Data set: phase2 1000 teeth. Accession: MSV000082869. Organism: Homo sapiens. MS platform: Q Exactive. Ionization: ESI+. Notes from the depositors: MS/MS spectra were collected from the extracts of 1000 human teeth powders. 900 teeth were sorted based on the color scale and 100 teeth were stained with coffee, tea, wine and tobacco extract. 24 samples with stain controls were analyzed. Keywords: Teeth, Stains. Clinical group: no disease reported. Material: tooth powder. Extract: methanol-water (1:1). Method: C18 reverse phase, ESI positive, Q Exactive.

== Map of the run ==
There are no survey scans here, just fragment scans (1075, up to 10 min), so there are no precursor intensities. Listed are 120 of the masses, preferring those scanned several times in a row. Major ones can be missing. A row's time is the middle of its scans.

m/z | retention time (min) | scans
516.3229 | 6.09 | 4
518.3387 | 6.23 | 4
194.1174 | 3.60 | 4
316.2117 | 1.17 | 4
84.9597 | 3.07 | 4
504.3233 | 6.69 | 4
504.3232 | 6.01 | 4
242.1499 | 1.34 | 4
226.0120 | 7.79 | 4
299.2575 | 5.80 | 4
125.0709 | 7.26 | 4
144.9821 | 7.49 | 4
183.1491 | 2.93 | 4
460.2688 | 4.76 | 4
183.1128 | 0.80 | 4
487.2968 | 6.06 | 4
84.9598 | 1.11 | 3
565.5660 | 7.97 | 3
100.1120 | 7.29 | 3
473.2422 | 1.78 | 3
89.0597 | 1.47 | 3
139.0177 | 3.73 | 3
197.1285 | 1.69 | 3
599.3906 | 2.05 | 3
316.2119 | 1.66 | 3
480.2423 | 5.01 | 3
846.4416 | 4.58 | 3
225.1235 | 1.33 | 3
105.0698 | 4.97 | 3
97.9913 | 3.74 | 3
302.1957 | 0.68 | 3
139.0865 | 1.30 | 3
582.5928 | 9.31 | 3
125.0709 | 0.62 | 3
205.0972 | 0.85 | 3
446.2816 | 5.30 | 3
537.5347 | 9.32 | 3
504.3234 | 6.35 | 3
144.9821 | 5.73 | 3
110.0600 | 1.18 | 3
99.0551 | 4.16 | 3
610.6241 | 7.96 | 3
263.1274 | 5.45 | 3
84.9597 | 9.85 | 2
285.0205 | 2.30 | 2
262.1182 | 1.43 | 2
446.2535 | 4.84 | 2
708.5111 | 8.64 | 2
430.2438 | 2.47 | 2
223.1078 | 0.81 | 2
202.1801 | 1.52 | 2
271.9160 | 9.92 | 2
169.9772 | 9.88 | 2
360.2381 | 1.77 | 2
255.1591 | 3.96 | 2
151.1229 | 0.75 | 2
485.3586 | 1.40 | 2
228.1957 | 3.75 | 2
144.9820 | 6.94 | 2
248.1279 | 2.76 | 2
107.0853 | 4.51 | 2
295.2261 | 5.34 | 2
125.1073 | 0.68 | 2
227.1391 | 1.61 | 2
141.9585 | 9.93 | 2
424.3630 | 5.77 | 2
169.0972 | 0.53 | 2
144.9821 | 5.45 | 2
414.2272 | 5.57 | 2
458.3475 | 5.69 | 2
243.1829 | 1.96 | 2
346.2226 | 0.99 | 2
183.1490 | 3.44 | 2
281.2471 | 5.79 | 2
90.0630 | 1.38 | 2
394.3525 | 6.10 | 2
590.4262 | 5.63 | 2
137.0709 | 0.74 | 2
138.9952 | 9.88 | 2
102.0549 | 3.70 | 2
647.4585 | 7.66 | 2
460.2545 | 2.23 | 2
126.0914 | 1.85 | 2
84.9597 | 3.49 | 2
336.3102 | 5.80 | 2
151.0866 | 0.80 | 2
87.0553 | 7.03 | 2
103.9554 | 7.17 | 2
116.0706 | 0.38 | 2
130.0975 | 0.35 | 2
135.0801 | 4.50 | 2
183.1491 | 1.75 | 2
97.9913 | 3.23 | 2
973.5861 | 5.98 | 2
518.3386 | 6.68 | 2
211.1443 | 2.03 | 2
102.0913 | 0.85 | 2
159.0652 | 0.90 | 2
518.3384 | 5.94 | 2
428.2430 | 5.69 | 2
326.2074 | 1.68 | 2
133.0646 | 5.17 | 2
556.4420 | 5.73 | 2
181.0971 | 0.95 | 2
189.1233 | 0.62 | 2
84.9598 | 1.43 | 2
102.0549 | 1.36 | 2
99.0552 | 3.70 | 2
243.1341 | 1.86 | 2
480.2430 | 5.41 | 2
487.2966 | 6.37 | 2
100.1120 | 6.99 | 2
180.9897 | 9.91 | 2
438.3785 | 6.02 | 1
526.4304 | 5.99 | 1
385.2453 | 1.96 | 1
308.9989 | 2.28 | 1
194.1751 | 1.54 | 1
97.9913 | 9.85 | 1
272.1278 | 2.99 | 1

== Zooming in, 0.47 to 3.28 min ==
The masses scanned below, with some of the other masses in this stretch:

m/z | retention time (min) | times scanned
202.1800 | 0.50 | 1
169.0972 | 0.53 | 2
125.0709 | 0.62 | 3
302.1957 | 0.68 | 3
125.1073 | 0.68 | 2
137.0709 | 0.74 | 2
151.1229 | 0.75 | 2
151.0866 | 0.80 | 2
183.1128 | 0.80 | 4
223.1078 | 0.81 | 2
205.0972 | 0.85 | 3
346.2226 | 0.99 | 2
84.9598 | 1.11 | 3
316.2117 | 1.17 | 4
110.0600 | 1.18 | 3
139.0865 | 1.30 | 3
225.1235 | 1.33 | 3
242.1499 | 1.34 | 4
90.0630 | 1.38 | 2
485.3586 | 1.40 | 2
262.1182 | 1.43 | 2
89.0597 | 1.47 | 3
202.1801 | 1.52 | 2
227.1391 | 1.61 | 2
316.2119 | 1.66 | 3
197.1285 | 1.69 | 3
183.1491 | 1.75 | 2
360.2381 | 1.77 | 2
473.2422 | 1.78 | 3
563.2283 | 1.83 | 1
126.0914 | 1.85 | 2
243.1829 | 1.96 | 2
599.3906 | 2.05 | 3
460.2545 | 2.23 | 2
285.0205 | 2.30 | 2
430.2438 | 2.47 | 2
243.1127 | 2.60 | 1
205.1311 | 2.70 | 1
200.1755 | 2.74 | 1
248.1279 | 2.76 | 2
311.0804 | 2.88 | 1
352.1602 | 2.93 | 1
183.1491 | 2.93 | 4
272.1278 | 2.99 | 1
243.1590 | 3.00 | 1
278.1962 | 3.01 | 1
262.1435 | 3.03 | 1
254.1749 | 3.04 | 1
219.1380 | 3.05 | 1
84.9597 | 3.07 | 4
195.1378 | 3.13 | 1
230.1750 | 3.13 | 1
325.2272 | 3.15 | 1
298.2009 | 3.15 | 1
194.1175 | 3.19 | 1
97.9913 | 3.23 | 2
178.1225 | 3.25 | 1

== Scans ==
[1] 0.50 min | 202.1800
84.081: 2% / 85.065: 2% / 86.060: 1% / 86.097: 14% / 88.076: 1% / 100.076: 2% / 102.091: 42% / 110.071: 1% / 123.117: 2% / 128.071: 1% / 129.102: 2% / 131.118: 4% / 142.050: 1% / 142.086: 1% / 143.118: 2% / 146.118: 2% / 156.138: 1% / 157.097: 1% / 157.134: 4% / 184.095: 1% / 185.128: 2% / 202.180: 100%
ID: Likely formula C11H23NO2 ([M+H]+, ion C11H24NO2+). Confidence 0.84.
Fragment ions: 84.081 = C5H10N+ (C6H14O2 lost) | 85.065 = C5H9O+ (C6H15NO lost) | 86.097 = C5H12N+ (C6H12O2 lost) | 100.076 = C5H10NO+ (C6H14O lost) | 102.091 = C5H12NO+ (C6H12O lost) | 123.117 = C9H15+ | 146.118 = C7H16NO2+ (C4H8 lost) | 202.180 = C11H24NO2+ (precursor)
Structure candidates for C11H23NO2 [M+H]+, most likely first: 4-Hydroxy-1-(2-hydroxyethyl)-2,2,6,6-tetramethylpiperidine, CC1(C)CC(O)CC(C)(C)N1CCO: 0.20 | not listed: 0.80

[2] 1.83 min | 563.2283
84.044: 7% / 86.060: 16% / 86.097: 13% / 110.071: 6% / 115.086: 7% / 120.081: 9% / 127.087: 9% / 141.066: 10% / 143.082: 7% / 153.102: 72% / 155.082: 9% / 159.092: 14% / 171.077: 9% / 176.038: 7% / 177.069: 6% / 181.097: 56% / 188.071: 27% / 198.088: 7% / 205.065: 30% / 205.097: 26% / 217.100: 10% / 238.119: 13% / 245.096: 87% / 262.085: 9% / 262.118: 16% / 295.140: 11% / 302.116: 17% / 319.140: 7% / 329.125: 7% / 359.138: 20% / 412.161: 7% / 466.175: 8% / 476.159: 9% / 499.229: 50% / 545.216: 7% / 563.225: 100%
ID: Likely formula C25H34N6O7S ([M+H]+, ion C25H35N6O7S+). Confidence 0.91.
Fragment ions: 84.044 = C4H6NO+ | 86.060 = C4H8NO+ | 86.097 = C5H12N+ | 110.071 = C5H8N3+ | 115.086 = C5H11N2O+ | 120.081 = C8H10N+ | 127.087 = C6H11N2O+ | 141.066 = C6H9N2O2+ | 143.082 = C6H11N2O2+ | 153.102 = C8H13N2O+ | 155.082 = C7H11N2O2+ | 159.092 = C10H11N2+ | 171.077 = C7H11N2O3+ | 176.038 = C6H10NO3S+ | 177.069 = C6H13N2O2S+ | 181.097 = C9H13N2O2+ | 188.071 = C11H10NO2+ | 198.088 = C8H12N3O3+ | 205.097 = C11H13N2O2+ | 217.100 = C9H17N2O2S+ | 238.119 = C11H16N3O3+ | 295.140 = C13H19N4O4+ | 466.175 = C20H28N5O6S+ (C5H7NO lost) | 476.159 = C21H26N5O6S+ (C4H9NO lost) | 499.229 = C24H31N6O6+ (CH4OS lost) | 545.216 = C25H33N6O6S+ (H2O lost) | 563.225 = C25H35N6O7S+ (precursor)
Structure candidates for C25H34N6O7S [M+H]+, most likely first: CS(=O)CCC(NC(=O)C1CCCN1)C(=O)NCC(=O)NCC(=O)NC(Cc1c[nH]c2ccccc12)C(=O)O (in silico): 0.22 | not listed: 0.78

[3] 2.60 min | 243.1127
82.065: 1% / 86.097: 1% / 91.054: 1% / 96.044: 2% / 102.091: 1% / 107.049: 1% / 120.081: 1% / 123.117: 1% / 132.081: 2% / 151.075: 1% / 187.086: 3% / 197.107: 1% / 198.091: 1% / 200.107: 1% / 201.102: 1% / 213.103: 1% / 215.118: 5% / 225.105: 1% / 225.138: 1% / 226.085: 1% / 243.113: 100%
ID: Composition C14H15N2O2+; not identified further. Confidence 0.99.
Fragment ions: 82.065 = C5H8N+ (C9H7NO2 lost) | 91.054 = C7H7+ (C7H8N2O2 lost) | 96.044 = C5H6NO+ (C9H9NO lost) | 107.049 = C7H7O+ (C7H8N2O lost) | 120.081 = C8H10N+ (C6H5NO2 lost) | 132.081 = C9H10N+ (C5H5NO2 lost) | 151.075 = C9H11O2+ (C5H4N2 lost) | 187.086 = C11H11N2O+ (C3H4O lost) | 197.107 = C13H13N2+ (CH2O2 lost) | 198.091 = C13H12NO+ (CH3NO lost) | 200.107 = C13H14NO+ (HNCO lost) | 201.102 = C12H13N2O+ (C2H2O lost) | 213.103 = C13H13N2O+ (CH2O lost) | 215.118 = C13H15N2O+ (CO lost) | 226.085 = C14H12NO2+ (NH3 lost) | 243.113 = C14H15N2O2+ (precursor)

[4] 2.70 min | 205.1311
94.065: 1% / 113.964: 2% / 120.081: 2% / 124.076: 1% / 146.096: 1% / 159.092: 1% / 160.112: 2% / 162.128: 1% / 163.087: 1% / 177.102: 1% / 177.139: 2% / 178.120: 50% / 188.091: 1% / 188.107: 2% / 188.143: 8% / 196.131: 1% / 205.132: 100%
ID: Composition C10H18N2NaO+; not identified further. Confidence 0.94.
Fragment ions: 178.120 = C9H17NNaO+ (HCN lost) | 205.132 = C10H18N2NaO+ (precursor)

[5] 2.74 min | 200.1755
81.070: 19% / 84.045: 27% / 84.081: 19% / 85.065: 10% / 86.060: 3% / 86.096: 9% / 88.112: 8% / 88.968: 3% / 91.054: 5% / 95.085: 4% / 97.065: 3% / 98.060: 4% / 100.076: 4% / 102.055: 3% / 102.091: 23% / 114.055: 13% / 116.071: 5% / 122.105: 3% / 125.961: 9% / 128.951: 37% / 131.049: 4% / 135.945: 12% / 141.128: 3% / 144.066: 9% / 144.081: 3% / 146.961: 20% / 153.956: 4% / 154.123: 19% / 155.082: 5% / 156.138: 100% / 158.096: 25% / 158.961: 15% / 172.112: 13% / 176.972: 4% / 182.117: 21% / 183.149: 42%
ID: Composition C10H22N3O+; not identified further. Confidence 0.97.
Fragment ions: 81.070 = C6H9+ (C4H13N3O lost) | 84.045 = C4H6NO+ (C6H16N2 lost) | 84.081 = C5H10N+ (C5H12N2O lost) | 85.065 = C5H9O+ (C5H13N3 lost) | 86.096 = C5H12N+ (C5H10N2O lost) | 88.112 = C5H14N+ (C5H8N2O lost) | 91.054 = C7H7+ | 98.060 = C5H8NO+ (C5H14N2 lost) | 102.091 = C5H12NO+ (C5H10N2 lost) | 154.123 = C9H16NO+ (CH6N2 lost) | 156.138 = C9H18NO+ (CH4N2 lost) | 183.149 = C10H19N2O+ (NH3 lost)

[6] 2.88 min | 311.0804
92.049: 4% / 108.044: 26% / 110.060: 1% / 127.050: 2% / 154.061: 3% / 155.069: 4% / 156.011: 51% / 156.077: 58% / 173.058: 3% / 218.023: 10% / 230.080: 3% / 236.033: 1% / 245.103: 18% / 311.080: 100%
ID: Level 2: Sulfadimethoxine | C12H14N4O4S | [M+H]+ | COc1cc(NS(=O)(=O)c2ccc(N)cc2)nc(OC)n1.
Fragment ions: 92.049 = C6H6N+ (piece *c1ccc(N)cc1) | 108.044 = C6H6NO+ | 110.060 = C6H8NO+ | 127.050 = C5H7N2O2+ (C7H8N2O2S lost) | 154.061 = C6H8N3O2+ (piece *Nc1cc(OC)nc(OC)n1) | 156.011 = C6H6NO2S+ (piece *S(=O)(=O)c1ccc(N)cc1) | 156.077 = C6H10N3O2+ (piece *Nc1cc(OC)nc(OC)n1) | 218.023 = C6H8N3O4S+ (piece *S(=O)(=O)Nc1cc(OC)nc(OC)n1) | 245.103 = C12H13N4O2+ (H2O2S lost) | 311.080 = C12H15N4O4S+ (precursor)

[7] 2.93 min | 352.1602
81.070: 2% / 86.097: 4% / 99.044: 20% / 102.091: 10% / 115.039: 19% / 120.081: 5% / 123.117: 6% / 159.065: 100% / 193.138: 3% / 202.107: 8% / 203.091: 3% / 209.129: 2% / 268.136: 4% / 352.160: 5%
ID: Likely formula C14H22O9 ([M+NH4]+, ion C14H26NO9+). Confidence 0.97. Likely class: Carboxylic acids and derivatives.
Fragment ions: 99.044 = C5H7O2+ | 115.039 = C5H7O3+ | 123.117 = C9H15+ | 159.065 = C7H11O4+ (C7H15NO5 lost) | 202.107 = C9H16NO4+ (C5H10O5 lost) | 352.160 = C14H26NO9+ (precursor)
Structure candidates for C14H22O9 [M+NH4]+, most likely first: COC(=O)CCC(=O)OCCOCCOC(=O)CCC(=O)OC (in silico): 0.20 | CC(=O)OC(C)C(=O)OCCOCCOC(=O)C(C)OC(C)=O: 0.07 | not listed: 0.73

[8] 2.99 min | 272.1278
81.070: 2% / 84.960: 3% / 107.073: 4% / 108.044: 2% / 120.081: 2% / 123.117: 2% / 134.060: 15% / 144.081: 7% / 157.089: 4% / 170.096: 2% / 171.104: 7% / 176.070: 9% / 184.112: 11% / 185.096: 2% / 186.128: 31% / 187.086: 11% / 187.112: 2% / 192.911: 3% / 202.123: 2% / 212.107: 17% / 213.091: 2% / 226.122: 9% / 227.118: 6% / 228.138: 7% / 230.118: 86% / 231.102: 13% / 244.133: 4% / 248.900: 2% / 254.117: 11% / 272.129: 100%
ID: Likely formula C16H17NO3 ([M+H]+, ion C16H18NO3+). Confidence 0.72.
Fragment ions: 134.060 = C8H8NO+ (C8H10O2 lost) | 144.081 = C10H10N+ (C6H8O3 lost) | 176.070 = C10H10NO2+ (C6H8O lost) | 184.112 = C13H14N+ (C3H4O3 lost) | 186.128 = C13H16N+ (C3H2O3 lost) | 212.107 = C14H14NO+ (C2H4O2 lost) | 226.122 = C15H16NO+ (CH2O2 lost) | 228.138 = C15H18NO+ (CO2 lost) | 230.118 = C14H16NO2+ (C2H2O lost) | 231.102 = C14H15O3+ (C2H3N lost) | 244.133 = C15H18NO2+ (CO lost) | 254.117 = C16H16NO2+ (H2O lost) | 272.129 = C16H18NO3+ (precursor)

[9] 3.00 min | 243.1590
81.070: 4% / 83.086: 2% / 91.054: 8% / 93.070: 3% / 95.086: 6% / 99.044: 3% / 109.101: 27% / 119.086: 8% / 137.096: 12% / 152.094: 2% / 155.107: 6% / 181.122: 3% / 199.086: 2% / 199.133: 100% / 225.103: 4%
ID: Composition C13H23O4+; not identified further. Confidence 0.98.
Fragment ions: 91.054 = C7H7+ | 95.086 = C7H11+ (C6H12O4 lost) | 109.101 = C8H13+ (C5H10O4 lost) | 119.086 = C9H11+ | 137.096 = C9H13O+ (C4H10O3 lost) | 155.107 = C9H15O2+ (C4H8O2 lost) | 199.133 = C11H19O3+ (C2H4O lost)
Structure candidates for C13H22O4 [M+H]+, most likely first: ethenyl 8-(1,3-dioxolan-2-yl)octanoate, C=COC(=O)CCCCCCCC1OCCO1: 0.26 | C=COCCOC(=O)CCCCCCCC=O (in silico): 0.07 | O=C1CCCCCCC=COCCOCCO1 (in silico): 0.04 | not listed: 0.63

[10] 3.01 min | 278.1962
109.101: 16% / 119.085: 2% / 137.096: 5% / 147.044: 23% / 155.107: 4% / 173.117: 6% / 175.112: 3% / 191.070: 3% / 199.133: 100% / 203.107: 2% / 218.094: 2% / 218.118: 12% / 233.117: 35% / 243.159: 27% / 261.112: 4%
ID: Likely formula C13H24O5 ([M+NH4]+, ion C13H28NO5+). Confidence 0.96. Likely class: Fatty Acyls.
Fragment ions: 109.101 = C8H13+ | 137.096 = C9H13O+ | 173.117 = C9H17O3+ (C4H11NO2 lost) | 199.133 = C11H19O3+ | 243.159 = C13H23O4+ (H2O + NH3 lost)
Structure candidates for C13H24O5 [M+NH4]+, most likely first: O=CCCCCCCCC(=O)OCCOCCO (in silico): 0.13 | not listed: 0.87

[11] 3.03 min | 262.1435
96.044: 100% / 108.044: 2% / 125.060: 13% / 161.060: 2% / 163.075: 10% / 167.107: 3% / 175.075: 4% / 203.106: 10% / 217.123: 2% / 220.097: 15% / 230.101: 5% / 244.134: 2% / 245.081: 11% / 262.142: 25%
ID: Likely formula C15H19NO3 ([M+H]+, ion C15H20NO3+). Confidence 0.73.
Fragment ions: 96.044 = C5H6NO+ (C10H14O2 lost) | 125.060 = C7H9O2+ (C8H11NO lost) | 163.075 = C10H11O2+ (C5H9NO lost) | 203.106 = C13H15O2+ (C2H5NO lost) | 220.097 = C12H14NO3+ (C3H6 lost) | 262.142 = C15H20NO3+ (precursor)

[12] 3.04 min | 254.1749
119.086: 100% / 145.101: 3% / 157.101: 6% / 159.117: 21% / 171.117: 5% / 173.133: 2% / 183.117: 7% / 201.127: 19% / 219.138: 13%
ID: Likely formula C14H20O3 ([M+NH4]+, ion C14H24NO3+). Confidence 0.96.
Fragment ions: 119.086 = C9H11+ (C5H13NO3 lost) | 157.101 = C12H13+ | 159.117 = C12H15+ | 171.117 = C13H15+ | 183.117 = C14H15+ | 201.127 = C14H17O+ (2 H2O + NH3 lost) | 219.138 = C14H19O2+ (H2O + NH3 lost)

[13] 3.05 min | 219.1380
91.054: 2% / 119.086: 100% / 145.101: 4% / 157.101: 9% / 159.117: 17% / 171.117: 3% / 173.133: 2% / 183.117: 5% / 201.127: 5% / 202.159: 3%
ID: Comes out with scan 12, and the two masses fit one molecule, C14H20O3, as [M+NH4]+ there and [M+H-H2O]+ here. The ion is then C14H19O2+.
Fragment ions: 119.086 = C9H11+ (C5H8O2 lost) | 157.101 = C12H13+ (C2H6O2 lost) | 159.117 = C12H15+ (C2H4O2 lost) | 183.117 = C14H15+ (2 H2O lost) | 201.127 = C14H17O+ (H2O lost)

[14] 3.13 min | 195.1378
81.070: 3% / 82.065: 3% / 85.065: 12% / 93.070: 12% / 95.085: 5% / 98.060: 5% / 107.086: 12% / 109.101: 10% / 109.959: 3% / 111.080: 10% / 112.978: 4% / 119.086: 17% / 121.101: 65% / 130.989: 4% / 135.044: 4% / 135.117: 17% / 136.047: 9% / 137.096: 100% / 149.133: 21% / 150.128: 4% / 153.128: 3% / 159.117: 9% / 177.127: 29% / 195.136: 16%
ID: Composition C12H19O2+; not identified further. Confidence 1.00.
Fragment ions: 85.065 = C5H9O+ (C7H10O lost) | 93.070 = C7H9+ (C5H10O2 lost) | 95.085 = C7H11+ (C5H8O2 lost) | 107.086 = C8H11+ (C4H8O2 lost) | 109.101 = C8H13+ (C4H6O2 lost) | 111.080 = C7H11O+ (C5H8O lost) | 119.086 = C9H11+ (C3H8O2 lost) | 121.101 = C9H13+ (C3H6O2 lost) | 135.117 = C10H15+ (C2H4O2 lost) | 137.096 = C9H13O+ (C3H6O lost) | 149.133 = C11H17+ (CH2O2 lost) | 159.117 = C12H15+ (2 H2O lost) | 177.127 = C12H17O+ (H2O lost) | 195.136 = C12H19O2+ (precursor)

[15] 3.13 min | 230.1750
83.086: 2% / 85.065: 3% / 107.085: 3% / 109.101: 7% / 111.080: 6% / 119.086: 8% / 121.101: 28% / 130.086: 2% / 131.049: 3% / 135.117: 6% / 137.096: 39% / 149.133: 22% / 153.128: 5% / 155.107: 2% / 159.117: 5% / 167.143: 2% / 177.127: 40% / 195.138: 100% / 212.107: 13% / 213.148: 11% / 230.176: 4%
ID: Likely formula C12H20O3 ([M+NH4]+, ion C12H24NO3+). Confidence 0.97.
Fragment ions: 109.101 = C8H13+ (C4H11NO3 lost) | 111.080 = C7H11O+ (C5H13NO2 lost) | 119.086 = C9H11+ | 121.101 = C9H13+ | 135.117 = C10H15+ | 137.096 = C9H13O+ | 149.133 = C11H17+ | 153.128 = C10H17O+ (C2H7NO2 lost) | 159.117 = C12H15+ | 177.127 = C12H17O+ (2 H2O + NH3 lost) | 195.138 = C12H19O2+ (H2O + NH3 lost) | 213.148 = C12H21O3+ (NH3 lost) | 230.176 = C12H24NO3+ (precursor)

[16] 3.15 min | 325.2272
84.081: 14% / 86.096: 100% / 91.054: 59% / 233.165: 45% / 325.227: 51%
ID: [M]+, C21H29N2O, [N+](CC)(CC)(CC(=O)Nc1c(C)cccc1C)Cc1ccccc1, Denatonium [level 2].
Fragment ions: 84.081 = C5H10N+ | 86.096 = C5H12N+ | 91.054 = C7H7+ benzyl/tropylium | 233.165 = C14H21N2O+ (C7H8 lost) | 325.227 = C21H29N2O+ (precursor)

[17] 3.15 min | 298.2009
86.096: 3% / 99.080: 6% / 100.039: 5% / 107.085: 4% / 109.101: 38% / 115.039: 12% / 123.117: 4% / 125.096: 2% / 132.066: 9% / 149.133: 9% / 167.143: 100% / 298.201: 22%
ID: Best ion formula, uncertain: C16H28NO4+. Confidence 0.85.
Fragment ions: 99.080 = C6H11O+ (C10H17NO3 lost) | 100.039 = C4H6NO2+ (C12H22O2 lost) | 107.085 = C8H11+ (C8H17NO4 lost) | 109.101 = C8H13+ (C8H15NO4 lost) | 115.039 = C5H7O3+ (C11H21NO lost) | 132.066 = C5H10NO3+ (C11H18O lost) | 149.133 = C11H17+ (C5H11NO4 lost) | 167.143 = C11H19O+ (C5H9NO3 lost) | 298.201 = C16H28NO4+ (precursor)

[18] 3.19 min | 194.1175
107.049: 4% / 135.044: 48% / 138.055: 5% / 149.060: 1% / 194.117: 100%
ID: Composition C11H16NO2+; not identified further. Confidence 0.99.
Fragment ions: 107.049 = C7H7O+ (C4H9NO lost) | 135.044 = C8H7O2+ (C3H9N lost) | 138.055 = C7H8NO2+ (C4H8 lost) | 194.117 = C11H16NO2+ (precursor)
Structure candidates for C11H16NO2 [M]+, most likely first: (4-carboxyphenyl)methyl-trimethylazanium, C[N+](C)(C)Cc1ccc(C(=O)O)cc1: 0.15 | C[N+](C)(C)CC(=O)c1ccc(O)cc1 (in silico): 0.07 | not listed: 0.78

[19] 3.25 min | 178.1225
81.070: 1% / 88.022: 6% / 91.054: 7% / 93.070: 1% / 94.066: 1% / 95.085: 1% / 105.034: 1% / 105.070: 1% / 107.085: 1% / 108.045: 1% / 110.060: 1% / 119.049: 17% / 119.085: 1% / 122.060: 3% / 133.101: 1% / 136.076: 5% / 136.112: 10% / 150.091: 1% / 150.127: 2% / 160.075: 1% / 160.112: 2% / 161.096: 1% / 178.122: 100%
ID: Likely formula C11H15NO ([M+H]+, ion C11H16NO+). Confidence 0.70.
Fragment ions: 81.070 = C6H9+ (C5H7NO lost) | 91.054 = C7H7+ (C4H9NO lost) | 105.070 = C8H9+ (C3H7NO lost) | 107.085 = C8H11+ (C3H5NO lost) | 110.060 = C6H8NO+ (C5H8 lost) | 119.049 = C8H7O+ (C3H9N lost) | 119.085 = C9H11+ (C2H5NO lost) | 122.060 = C7H8NO+ (C4H8 lost) | 133.101 = C10H13+ (CH3NO lost) | 136.076 = C8H10NO+ (C3H6 lost) | 136.112 = C9H14N+ (C2H2O lost) | 150.091 = C9H12NO+ (C2H4 lost) | 150.127 = C10H16N+ (CO lost) | 160.112 = C11H14N+ (H2O lost) | 161.096 = C11H13O+ (NH3 lost) | 178.122 = C11H16NO+ (precursor)

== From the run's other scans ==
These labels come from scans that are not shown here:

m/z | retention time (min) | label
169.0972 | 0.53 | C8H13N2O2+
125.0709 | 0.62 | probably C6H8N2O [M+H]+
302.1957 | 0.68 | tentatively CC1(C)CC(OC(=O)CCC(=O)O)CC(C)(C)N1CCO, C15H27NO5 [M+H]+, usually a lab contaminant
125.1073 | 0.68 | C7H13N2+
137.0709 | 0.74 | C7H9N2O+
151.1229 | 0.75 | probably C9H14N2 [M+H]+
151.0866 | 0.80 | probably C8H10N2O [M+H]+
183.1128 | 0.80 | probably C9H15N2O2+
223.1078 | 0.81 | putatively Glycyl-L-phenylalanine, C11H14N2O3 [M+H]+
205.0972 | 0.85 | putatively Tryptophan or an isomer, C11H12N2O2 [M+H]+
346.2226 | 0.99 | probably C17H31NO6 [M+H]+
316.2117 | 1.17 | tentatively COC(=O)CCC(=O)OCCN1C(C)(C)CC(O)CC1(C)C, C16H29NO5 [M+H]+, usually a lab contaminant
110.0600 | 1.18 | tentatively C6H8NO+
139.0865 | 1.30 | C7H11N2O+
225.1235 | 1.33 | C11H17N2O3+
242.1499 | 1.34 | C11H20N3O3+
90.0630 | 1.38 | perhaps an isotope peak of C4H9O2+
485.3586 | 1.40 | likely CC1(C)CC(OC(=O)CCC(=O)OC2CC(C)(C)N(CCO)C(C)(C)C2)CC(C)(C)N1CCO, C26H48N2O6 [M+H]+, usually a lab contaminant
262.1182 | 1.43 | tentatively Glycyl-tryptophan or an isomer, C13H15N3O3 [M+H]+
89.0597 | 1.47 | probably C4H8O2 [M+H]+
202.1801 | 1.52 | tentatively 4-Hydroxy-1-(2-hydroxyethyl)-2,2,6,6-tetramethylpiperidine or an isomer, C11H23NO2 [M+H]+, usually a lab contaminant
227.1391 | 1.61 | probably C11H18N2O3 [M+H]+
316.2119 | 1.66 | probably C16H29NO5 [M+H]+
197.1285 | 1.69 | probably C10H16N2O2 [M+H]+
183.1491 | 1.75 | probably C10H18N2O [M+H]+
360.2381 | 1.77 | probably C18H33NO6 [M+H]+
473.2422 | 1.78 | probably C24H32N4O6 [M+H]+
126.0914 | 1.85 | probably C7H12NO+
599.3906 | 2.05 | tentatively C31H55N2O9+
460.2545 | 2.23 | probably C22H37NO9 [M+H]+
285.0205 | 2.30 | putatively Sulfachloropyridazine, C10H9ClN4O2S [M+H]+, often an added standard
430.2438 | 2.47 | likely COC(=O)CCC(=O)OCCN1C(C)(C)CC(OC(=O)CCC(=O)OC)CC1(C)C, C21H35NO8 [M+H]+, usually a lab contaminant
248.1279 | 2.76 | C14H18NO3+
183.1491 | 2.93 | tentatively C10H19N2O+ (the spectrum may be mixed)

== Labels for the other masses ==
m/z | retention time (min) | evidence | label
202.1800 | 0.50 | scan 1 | probably C11H23NO2 [M+H]+
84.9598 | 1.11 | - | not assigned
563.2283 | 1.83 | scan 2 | probably C25H34N6O7S [M+H]+
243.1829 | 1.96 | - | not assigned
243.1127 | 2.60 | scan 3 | C14H15N2O2+
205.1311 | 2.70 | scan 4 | C10H18N2NaO+
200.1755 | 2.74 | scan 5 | C10H22N3O+
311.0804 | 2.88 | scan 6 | putatively Sulfadimethoxine, C12H14N4O4S [M+H]+, often an added standard
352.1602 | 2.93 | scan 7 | probably C14H22O9 [M+NH4]+
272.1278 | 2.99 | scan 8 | probably C16H17NO3 [M+H]+
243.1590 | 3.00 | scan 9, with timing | probably [M+H-H2O]+ of the molecule that gives 278.1962 (C13H24O5)
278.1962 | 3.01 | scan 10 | probably C13H24O5 [M+NH4]+
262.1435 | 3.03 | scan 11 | probably C15H19NO3 [M+H]+
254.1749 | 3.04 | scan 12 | probably C14H20O3 [M+NH4]+
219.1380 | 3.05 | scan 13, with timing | probably [M+H-H2O]+ of the molecule that gives 254.1749 (C14H20O3)
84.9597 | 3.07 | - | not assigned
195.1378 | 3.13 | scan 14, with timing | probably [M+H-H2O]+ of the molecule that gives 230.1750 (C12H20O3)
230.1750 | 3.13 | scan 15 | probably C12H20O3 [M+NH4]+
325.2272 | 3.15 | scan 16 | putatively Denatonium, C21H29N2O [M]+, usually a lab contaminant
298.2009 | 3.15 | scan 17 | tentatively C16H28NO4+
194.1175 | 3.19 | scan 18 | C11H16NO2+
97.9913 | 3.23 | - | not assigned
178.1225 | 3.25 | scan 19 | probably C11H15NO [M+H]+

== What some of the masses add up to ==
- At 3.01 min, 2 masses probably come from one molecule, C13H24O5: 278.1962 [M+NH4]+ and 243.1590 [M+H-H2O]+.
- At 3.04 min, 2 masses probably come from one molecule, C14H20O3: 254.1749 [M+NH4]+ and 219.1380 [M+H-H2O]+.
- At 3.13 min, 2 masses probably come from one molecule, C12H20O3: 230.1750 [M+NH4]+ and 195.1378 [M+H-H2O]+.